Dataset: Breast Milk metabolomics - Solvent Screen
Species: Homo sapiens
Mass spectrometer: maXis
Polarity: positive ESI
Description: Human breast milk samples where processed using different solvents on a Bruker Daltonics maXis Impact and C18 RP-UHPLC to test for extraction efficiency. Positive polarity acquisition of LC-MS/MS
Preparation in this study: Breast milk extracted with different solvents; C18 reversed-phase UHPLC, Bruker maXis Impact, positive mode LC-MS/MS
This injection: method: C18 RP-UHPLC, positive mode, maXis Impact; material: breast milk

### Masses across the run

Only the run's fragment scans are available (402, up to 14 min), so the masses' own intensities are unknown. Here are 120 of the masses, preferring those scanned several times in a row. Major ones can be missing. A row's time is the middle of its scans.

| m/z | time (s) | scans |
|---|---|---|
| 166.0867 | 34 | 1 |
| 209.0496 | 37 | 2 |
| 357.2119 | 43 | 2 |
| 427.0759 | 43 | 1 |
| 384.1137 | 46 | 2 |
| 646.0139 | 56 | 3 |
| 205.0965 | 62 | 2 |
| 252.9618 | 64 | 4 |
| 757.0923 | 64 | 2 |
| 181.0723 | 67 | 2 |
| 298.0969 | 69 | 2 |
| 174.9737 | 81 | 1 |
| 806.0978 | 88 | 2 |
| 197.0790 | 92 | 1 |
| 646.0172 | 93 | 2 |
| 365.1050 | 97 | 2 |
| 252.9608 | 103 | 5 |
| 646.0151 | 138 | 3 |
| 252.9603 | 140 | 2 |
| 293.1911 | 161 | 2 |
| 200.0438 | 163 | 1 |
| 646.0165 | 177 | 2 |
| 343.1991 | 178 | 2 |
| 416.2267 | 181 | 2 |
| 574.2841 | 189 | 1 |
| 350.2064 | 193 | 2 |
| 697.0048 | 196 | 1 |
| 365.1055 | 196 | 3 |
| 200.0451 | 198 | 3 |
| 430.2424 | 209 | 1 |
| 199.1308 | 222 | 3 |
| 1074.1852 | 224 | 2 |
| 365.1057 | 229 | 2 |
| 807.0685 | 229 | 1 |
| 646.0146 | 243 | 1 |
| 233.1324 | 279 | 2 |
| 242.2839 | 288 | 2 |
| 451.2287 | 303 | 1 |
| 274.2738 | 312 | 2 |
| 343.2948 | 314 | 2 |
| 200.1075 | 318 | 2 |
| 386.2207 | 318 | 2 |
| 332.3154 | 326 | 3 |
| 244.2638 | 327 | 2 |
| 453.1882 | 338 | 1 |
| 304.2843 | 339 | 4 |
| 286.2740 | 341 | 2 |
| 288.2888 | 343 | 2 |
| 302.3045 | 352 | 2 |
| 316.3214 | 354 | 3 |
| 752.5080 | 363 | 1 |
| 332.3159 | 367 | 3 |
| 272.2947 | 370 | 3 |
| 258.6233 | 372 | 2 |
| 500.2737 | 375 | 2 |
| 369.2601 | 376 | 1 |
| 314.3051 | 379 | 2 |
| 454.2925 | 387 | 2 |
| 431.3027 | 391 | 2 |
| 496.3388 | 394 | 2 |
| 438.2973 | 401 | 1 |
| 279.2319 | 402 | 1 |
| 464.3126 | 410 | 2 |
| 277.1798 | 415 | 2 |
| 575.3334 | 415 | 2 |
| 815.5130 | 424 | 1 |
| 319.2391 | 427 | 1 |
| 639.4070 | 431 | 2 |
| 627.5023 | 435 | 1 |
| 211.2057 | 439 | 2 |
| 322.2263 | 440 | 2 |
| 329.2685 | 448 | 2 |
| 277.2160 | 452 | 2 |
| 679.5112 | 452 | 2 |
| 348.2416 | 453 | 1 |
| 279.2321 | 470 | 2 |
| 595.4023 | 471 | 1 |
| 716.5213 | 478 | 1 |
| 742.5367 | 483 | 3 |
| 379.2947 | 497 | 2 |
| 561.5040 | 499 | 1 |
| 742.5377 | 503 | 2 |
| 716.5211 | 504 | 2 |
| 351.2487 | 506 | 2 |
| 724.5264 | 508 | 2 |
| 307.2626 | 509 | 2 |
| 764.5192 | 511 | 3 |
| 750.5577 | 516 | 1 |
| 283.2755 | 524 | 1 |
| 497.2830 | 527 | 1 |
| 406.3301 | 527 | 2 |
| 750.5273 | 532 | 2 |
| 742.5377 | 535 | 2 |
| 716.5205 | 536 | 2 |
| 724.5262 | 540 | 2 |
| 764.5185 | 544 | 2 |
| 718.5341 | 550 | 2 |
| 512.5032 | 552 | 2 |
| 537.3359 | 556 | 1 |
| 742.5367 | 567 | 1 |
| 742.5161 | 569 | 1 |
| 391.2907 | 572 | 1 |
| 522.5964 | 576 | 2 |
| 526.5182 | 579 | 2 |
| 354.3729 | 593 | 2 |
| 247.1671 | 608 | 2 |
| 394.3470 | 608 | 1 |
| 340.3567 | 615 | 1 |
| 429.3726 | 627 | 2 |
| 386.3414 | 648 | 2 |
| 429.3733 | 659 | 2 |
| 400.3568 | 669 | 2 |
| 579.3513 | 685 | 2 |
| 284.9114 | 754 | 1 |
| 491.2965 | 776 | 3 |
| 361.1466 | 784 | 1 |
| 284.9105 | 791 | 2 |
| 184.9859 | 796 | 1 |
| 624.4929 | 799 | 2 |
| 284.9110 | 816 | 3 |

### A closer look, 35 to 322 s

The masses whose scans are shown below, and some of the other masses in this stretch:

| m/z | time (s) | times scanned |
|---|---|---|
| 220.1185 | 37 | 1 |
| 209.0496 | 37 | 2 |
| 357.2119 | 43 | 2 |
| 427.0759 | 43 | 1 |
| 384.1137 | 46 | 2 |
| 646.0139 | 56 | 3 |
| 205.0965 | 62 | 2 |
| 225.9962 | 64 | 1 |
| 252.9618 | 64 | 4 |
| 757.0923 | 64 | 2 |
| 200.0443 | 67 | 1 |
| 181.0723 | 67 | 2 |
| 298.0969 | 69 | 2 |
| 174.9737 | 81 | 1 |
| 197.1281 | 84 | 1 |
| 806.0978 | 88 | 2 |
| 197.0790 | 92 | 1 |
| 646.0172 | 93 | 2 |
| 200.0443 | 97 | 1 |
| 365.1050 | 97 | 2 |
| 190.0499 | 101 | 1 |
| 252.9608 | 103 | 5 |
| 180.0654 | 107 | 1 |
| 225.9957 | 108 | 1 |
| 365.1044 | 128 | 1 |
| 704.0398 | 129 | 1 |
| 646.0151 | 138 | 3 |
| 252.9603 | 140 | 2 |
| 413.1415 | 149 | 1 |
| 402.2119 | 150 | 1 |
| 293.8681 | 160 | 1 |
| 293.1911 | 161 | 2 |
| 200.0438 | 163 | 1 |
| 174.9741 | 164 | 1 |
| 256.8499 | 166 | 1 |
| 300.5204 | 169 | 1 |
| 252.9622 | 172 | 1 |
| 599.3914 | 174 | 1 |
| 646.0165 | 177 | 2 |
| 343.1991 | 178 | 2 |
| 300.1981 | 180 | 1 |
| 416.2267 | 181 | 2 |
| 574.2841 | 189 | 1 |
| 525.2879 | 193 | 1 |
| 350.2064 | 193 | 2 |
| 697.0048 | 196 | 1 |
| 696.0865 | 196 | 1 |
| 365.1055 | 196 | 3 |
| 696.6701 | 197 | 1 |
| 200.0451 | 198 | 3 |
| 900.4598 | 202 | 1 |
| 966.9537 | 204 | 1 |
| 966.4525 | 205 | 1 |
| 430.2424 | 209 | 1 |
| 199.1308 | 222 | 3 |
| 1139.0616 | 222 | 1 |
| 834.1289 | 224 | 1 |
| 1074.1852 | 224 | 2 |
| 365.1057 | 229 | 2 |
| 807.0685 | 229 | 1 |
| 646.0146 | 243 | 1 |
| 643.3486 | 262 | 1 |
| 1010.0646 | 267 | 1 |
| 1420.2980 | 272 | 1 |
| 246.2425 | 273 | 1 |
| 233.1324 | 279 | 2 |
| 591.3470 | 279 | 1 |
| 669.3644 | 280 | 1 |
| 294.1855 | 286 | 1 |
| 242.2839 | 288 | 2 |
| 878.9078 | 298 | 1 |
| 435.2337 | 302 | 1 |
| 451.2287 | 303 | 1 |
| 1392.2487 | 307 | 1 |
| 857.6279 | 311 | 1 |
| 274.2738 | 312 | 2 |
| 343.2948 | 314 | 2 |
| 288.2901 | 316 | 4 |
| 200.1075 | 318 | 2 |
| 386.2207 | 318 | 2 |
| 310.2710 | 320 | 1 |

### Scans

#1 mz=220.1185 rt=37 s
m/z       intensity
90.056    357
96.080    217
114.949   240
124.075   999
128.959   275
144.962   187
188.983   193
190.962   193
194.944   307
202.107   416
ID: Tentative composition C9H18NO5+. Much of the strong signal is not assigned to this ion.

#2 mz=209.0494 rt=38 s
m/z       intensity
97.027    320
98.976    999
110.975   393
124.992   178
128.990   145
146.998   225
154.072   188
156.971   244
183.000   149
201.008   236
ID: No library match. No confident formula.

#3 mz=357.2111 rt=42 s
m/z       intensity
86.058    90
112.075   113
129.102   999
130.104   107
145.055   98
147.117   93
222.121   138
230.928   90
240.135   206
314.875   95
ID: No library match. No confident formula. Fragments with one fitting formula: 147.117 C11H15+.

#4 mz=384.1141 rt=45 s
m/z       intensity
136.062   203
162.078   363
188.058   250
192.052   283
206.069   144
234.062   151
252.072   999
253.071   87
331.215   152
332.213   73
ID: [M+H]+ of C14H17N5O8. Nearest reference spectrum S-N6-succinyladenosine, O=C(O)CC(Nc1ncnc2c1ncn2C1OC(CO)C(O)C1O)C(=O)O; the fit is partial, so an isomer is as likely.
Fragment ions: 252.072: C9H10N5O4+; 206.069: C13H8N3+; 162.078: C7H8N5+

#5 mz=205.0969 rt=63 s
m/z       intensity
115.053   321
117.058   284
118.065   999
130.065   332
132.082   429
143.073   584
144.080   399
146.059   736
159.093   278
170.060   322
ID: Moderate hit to Tryptophan, NC(Cc1c[nH]c2ccccc12)C(=O)O; C11H12N2O2 as [M+H]+. The formula is firmer than the structure.
Fragment ions: 170.060: C11H8NO+; 159.093: C10H11N2+; 146.059: C9H8NO+; 144.080: C10H10N+; 130.065: C9H8N+; 118.065: C8H8N+; 115.053: C9H7+

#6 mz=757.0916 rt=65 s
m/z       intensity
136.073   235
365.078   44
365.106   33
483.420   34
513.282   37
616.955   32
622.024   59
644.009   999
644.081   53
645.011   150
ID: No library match. Tentative formulas, best first: C33H25O21+, score 0.22.

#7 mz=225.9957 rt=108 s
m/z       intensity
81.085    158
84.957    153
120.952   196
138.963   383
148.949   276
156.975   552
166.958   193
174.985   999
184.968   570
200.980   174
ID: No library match. No confident formula.

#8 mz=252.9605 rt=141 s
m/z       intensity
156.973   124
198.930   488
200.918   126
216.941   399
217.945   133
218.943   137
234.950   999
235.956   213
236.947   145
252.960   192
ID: Likely inorganic or metal-containing ion. A better scan would help confirm this. Confidence 0.77.

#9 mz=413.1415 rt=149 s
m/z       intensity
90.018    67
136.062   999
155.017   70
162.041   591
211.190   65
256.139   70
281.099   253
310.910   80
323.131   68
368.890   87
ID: Tentatively N6-Threonylcarbamoyladenosine, CC(O)C(NC(=O)Nc1ncnc2c1ncn2C1OC(CO)C(O)C1O)C(=O)O (C15H20N6O8, [M+H]+). Confidence 0.51. Likely class: Purine nucleosides.
Ranked candidates for C15H20N6O8 [M+H]+: N6-Threonylcarbamoyladenosine, CC(O)C(NC(=O)Nc1ncnc2c1ncn2C1OC(CO)C(O)C1O)C(=O)O 0.51; something else 0.49
Fragment ions: 281.099: C10H13N6O4+; 256.139: C10H18N5O3+; 90.018: C2H4NO3+

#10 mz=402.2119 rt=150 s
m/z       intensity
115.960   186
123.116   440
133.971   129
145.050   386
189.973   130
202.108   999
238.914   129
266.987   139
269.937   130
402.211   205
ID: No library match. Tentative formulas, best first: C19H32NO8+, score 0.11.

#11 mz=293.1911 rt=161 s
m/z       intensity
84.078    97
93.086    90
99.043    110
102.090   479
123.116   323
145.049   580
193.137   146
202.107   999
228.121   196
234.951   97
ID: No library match. No confident formula.

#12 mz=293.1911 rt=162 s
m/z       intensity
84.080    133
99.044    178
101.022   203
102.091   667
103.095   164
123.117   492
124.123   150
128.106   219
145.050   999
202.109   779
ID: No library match. No confident formula. Fragments with one fitting formula: 123.117 C9H15+, 84.080 C5H10N+.

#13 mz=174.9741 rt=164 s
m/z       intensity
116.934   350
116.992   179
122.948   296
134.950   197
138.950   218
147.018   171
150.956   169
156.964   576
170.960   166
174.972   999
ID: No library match. No confident formula. Neutral losses: H2O to 156.964.

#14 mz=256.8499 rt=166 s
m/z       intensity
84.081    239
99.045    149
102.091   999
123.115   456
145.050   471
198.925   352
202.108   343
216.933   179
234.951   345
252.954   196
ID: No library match. No confident formula.

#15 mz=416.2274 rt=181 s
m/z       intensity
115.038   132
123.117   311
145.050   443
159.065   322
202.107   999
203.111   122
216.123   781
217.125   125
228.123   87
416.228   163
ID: Likely formula C20H33NO8 ([M+H]+, ion C20H34NO8+). Confidence 0.91.
Ranked candidates for C20H33NO8 [M+H]+: COC(=O)CCC(=O)OC1CC(C)(C)N(CCOC(=O)CCC(=O)O)C(C)(C)C1 (in silico) 0.21; something else 0.79
Fragment ions: 416.228: precursor; 228.123: C11H18NO4+; 216.123: C10H18NO4+; 202.107: C9H16NO4+; 159.065: C7H11O4+; 145.050: C6H9O4+; 123.117: C9H15+; 115.038: C5H7O3+

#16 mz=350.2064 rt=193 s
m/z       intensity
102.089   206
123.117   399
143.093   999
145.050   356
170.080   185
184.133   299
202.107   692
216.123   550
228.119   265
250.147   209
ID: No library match. Tentative formulas, best first: C18H28N3O4+, score 0.13. Fragments with one fitting formula: 123.117 C9H15+.

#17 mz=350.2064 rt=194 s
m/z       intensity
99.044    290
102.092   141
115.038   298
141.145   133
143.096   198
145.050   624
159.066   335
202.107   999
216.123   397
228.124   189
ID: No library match. Tentative formulas, best first: C18H28N3O4+, score 0.32. Fragments with one fitting formula: 102.092 C5H12NO+.

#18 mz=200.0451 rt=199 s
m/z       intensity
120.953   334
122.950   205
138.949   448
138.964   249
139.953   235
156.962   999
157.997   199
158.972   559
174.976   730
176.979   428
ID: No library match. No confident formula.

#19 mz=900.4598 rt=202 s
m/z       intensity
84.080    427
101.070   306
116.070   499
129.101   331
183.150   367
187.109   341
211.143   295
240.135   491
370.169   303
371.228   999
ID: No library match. No confident formula. Fragments with one fitting formula: 116.070 C5H10NO2+, 101.070 C4H9N2O+, 84.080 C5H10N+. Often a marker: 84.080 (lysine or pipecolate immonium); isomers are possible.

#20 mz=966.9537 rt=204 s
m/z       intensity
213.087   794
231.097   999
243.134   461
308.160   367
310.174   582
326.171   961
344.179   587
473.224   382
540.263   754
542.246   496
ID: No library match. No confident formula.

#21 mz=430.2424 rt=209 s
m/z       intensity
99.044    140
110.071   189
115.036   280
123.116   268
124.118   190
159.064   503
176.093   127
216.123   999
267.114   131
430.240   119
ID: [M+H]+ of C21H35NO8, probably COC(=O)CCC(=O)OCCN1C(C)(C)CC(OC(=O)CCC(=O)OC)CC1(C)C. A better scan would help confirm this. Confidence 0.73.
Ranked candidates for C21H35NO8 [M+H]+: COC(=O)CCC(=O)OCCN1C(C)(C)CC(OC(=O)CCC(=O)OC)CC1(C)C 0.73; something else 0.27
Fragment ions: 430.240: precursor; 216.123: C10H18NO4+; 176.093: C7H14NO4+; 159.064: C7H11O4+ from *CCOC(=O)CCC(=O)OC; 123.116: C9H15+; 99.044: C5H7O2+

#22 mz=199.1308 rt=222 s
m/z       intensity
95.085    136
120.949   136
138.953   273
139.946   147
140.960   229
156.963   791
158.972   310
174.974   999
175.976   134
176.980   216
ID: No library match. No confident formula.

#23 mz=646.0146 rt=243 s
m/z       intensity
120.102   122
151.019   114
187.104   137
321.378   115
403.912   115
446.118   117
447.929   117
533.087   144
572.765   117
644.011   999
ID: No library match. No confident formula. Fragments with one fitting formula: 120.102 C5H14NO2+.

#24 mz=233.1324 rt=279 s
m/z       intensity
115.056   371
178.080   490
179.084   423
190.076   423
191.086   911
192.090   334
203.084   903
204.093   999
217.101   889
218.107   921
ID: Ion formula C18H17+; adduct and structure open. Confidence 1.00.
Fragment ions: 217.101: C17H13+; 203.084: C16H11+; 191.086: C15H11+; 179.084: C14H11+

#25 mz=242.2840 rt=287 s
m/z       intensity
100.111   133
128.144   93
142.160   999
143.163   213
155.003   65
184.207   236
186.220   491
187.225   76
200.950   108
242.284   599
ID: Ion formula C16H36N+; adduct and structure open. Confidence 0.99.
Fragment ions: 242.284: precursor; 186.220: C12H28N+; 184.207: C12H26N+; 142.160: C9H20N+; 128.144: C8H18N+; 100.111: C6H14N+

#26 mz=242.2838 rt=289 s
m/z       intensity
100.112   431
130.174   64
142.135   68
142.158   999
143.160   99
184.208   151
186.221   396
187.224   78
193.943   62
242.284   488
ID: Ion formula C16H36N+; adduct and structure open. Confidence 0.99.
Fragment ions: 242.284: precursor; 186.221: C12H28N+; 142.158: C9H20N+; 100.112: C6H14N+

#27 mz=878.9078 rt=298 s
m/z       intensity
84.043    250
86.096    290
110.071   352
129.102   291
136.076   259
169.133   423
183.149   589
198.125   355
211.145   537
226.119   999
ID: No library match. No confident formula. Fragments with one fitting formula: 86.096 C5H12N+. Often a marker: 86.096 (leucine or isoleucine immonium); isomers are possible.

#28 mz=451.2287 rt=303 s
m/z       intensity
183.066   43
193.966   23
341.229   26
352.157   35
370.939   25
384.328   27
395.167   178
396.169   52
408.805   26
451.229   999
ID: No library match. No confident formula. Neutral losses: C4H8 to 395.167.

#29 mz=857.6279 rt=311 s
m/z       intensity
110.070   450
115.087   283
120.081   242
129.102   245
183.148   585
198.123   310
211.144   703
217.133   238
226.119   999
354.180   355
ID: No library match. No confident formula. Fragments with one fitting formula: 120.081 C8H10N+, 115.087 C5H11N2O+. Often a marker: 120.081 (phenylalanine immonium); isomers are possible.

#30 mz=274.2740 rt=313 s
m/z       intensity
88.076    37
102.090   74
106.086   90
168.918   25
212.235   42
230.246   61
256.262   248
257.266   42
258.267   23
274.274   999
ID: Ion formula C16H36NO2+; adduct and structure open. Confidence 0.96.
Ranked candidates: Lauryldiethanolamine, CCCCCCCCCCCCN(CCO)CCO as [M+H]+ 0.24; Palmitic acid, CCCCCCCCCCCCCCCC(=O)O as [M+NH4]+ 0.14; something else 0.62
Fragment ions: 274.274: precursor; 256.262: C16H34NO+; 230.246: C14H32NO+; 212.235: C14H30N+; 106.086: C4H12NO2+; 102.090: C5H12NO+; 88.076: C4H10NO+

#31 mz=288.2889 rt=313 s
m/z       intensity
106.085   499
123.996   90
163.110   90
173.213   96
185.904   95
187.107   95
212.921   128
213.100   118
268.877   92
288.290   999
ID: Tentative composition C17H38NO2+.

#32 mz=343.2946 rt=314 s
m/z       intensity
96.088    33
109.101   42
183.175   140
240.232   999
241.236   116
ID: Ion formula C19H39N2O3+; adduct and structure open. Confidence 1.00.
Fragment ions: 240.232: C15H30NO+; 183.175: C12H23O+; 109.101: C8H13+

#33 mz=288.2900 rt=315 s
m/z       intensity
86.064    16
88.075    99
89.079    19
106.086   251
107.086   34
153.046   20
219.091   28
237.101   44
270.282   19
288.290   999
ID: Tentative composition C17H38NO2+. Confidence 0.89.
Fragment ions: 288.290: precursor; 106.086: C4H12NO2+; 88.075: C4H10NO+

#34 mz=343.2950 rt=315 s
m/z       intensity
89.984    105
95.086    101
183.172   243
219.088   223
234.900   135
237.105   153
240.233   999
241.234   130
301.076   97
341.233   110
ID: Tentative composition C19H39N2O3+. Confidence 0.88.
Fragment ions: 240.233: C15H30NO+; 95.086: C7H11+

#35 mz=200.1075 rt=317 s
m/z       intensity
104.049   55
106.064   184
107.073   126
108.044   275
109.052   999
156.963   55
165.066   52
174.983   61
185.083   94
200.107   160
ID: Likely formula C13H13NO ([M+H]+, ion C13H14NO+). Confidence 0.94.
Fragment ions: 200.107: precursor; 108.044: C6H6NO+; 106.064: C7H8N+; 104.049: C7H6N+

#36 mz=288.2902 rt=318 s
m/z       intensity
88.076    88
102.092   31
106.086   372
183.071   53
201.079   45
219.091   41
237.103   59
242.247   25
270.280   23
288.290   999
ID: Tentative composition C17H38NO2+. Confidence 0.85.
Ranked candidates for C17H34O2 [M+NH4]+: Methyl hexadecanoate, CCCCCCCCCCCCCCCC(=O)OC 0.26; FA 17:0, CCCCCCCCCCCCCCCCC(=O)O 0.05; something else 0.69
Fragment ions: 288.290: precursor; 270.280: C17H36NO+; 242.247: C15H32NO+; 106.086: C4H12NO2+; 102.092: C5H12NO+; 88.076: C4H10NO+

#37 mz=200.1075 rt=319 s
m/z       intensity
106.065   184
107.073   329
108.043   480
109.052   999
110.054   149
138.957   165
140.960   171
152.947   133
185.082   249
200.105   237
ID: Likely formula C13H13NO ([M+H]+, ion C13H14NO+). Confidence 0.88.
Ranked candidates for C13H13NO [M+H]+: 4-(3-methylanilino)phenol, Cc1cccc(Nc2ccc(O)cc2)c1 0.07; p-(p-Toluidino)phenol, Cc1ccc(Nc2ccc(O)cc2)cc1 0.06; something else 0.87
Fragment ions: 200.105: precursor; 108.043: C6H6NO+; 106.065: C7H8N+

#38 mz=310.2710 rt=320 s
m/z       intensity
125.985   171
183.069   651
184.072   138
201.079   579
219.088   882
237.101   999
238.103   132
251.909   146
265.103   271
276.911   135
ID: Tentative composition C17H37NNaO2+. Another ion of the same compound would help confirm this. Much of the strong signal is not assigned to this ion.

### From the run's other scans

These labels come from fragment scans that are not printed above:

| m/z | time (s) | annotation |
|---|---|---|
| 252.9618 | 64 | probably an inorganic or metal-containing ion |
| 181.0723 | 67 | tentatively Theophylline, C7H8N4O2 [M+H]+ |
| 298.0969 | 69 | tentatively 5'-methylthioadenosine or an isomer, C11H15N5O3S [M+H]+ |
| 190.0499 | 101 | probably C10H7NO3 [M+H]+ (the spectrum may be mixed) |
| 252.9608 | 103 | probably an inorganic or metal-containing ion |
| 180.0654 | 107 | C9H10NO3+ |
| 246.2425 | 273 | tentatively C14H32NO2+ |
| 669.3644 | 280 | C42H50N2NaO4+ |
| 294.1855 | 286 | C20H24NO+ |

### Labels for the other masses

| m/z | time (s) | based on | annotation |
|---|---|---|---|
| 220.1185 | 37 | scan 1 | tentatively C9H18NO5+ (the spectrum may be mixed) |
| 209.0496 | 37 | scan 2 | unassigned |
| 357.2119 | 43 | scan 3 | unassigned |
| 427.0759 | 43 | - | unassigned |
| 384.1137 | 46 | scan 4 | tentatively S-N6-succinyladenosine or an isomer, C14H17N5O8 [M+H]+ |
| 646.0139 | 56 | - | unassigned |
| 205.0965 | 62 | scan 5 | tentatively Tryptophan or an isomer, C11H12N2O2 [M+H]+ |
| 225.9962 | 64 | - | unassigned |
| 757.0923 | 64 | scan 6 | unassigned |
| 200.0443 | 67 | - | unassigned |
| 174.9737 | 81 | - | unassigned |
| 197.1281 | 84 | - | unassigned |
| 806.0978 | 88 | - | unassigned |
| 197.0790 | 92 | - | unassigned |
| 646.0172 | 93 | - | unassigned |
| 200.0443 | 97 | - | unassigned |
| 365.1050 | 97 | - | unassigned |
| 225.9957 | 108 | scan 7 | unassigned |
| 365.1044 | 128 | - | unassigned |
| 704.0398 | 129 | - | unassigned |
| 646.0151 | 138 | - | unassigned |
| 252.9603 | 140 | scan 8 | probably an inorganic or metal-containing ion |
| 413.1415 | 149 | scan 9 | tentatively N6-Threonylcarbamoyladenosine, C15H20N6O8 [M+H]+ |
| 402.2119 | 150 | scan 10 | unassigned |
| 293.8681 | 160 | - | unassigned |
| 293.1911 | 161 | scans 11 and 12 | unassigned |
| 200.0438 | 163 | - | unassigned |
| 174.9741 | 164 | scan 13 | unassigned |
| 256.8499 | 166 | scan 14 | unassigned |
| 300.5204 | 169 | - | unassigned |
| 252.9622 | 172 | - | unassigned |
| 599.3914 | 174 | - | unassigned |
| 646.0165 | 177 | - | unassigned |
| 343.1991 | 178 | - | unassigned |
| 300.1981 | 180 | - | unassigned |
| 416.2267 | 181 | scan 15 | probably C20H33NO8 [M+H]+ |
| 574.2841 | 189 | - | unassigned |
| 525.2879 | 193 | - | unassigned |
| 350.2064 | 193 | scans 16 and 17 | unassigned |
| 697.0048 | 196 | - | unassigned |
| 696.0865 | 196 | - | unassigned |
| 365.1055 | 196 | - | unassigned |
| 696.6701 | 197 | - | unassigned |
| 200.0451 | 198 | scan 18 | unassigned |
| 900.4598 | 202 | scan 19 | unassigned |
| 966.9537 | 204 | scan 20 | unassigned |
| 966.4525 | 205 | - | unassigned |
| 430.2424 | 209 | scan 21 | likely COC(=O)CCC(=O)OCCN1C(C)(C)CC(OC(=O)CCC(=O)OC)CC1(C)C, C21H35NO8 [M+H]+, usually a lab contaminant |
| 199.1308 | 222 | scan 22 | unassigned |
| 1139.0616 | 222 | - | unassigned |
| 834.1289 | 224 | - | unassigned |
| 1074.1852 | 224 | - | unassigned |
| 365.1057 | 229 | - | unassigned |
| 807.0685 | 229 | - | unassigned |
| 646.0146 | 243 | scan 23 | unassigned |
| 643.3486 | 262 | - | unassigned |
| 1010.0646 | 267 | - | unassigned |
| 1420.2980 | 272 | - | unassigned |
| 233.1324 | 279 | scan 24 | C18H17+ |
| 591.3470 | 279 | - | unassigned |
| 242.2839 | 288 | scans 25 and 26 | C16H36N+ |
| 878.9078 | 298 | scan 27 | unassigned |
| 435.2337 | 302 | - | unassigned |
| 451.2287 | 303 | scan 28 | unassigned |
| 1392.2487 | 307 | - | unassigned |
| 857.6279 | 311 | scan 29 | unassigned |
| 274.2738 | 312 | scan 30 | C16H36NO2+ |
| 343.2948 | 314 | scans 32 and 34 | C19H39N2O3+ |
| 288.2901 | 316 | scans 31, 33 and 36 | tentatively C17H38NO2+ |
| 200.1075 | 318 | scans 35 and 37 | probably C13H13NO [M+H]+ |
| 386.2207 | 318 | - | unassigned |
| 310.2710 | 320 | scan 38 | tentatively C17H37NNaO2+ (the spectrum may be mixed) |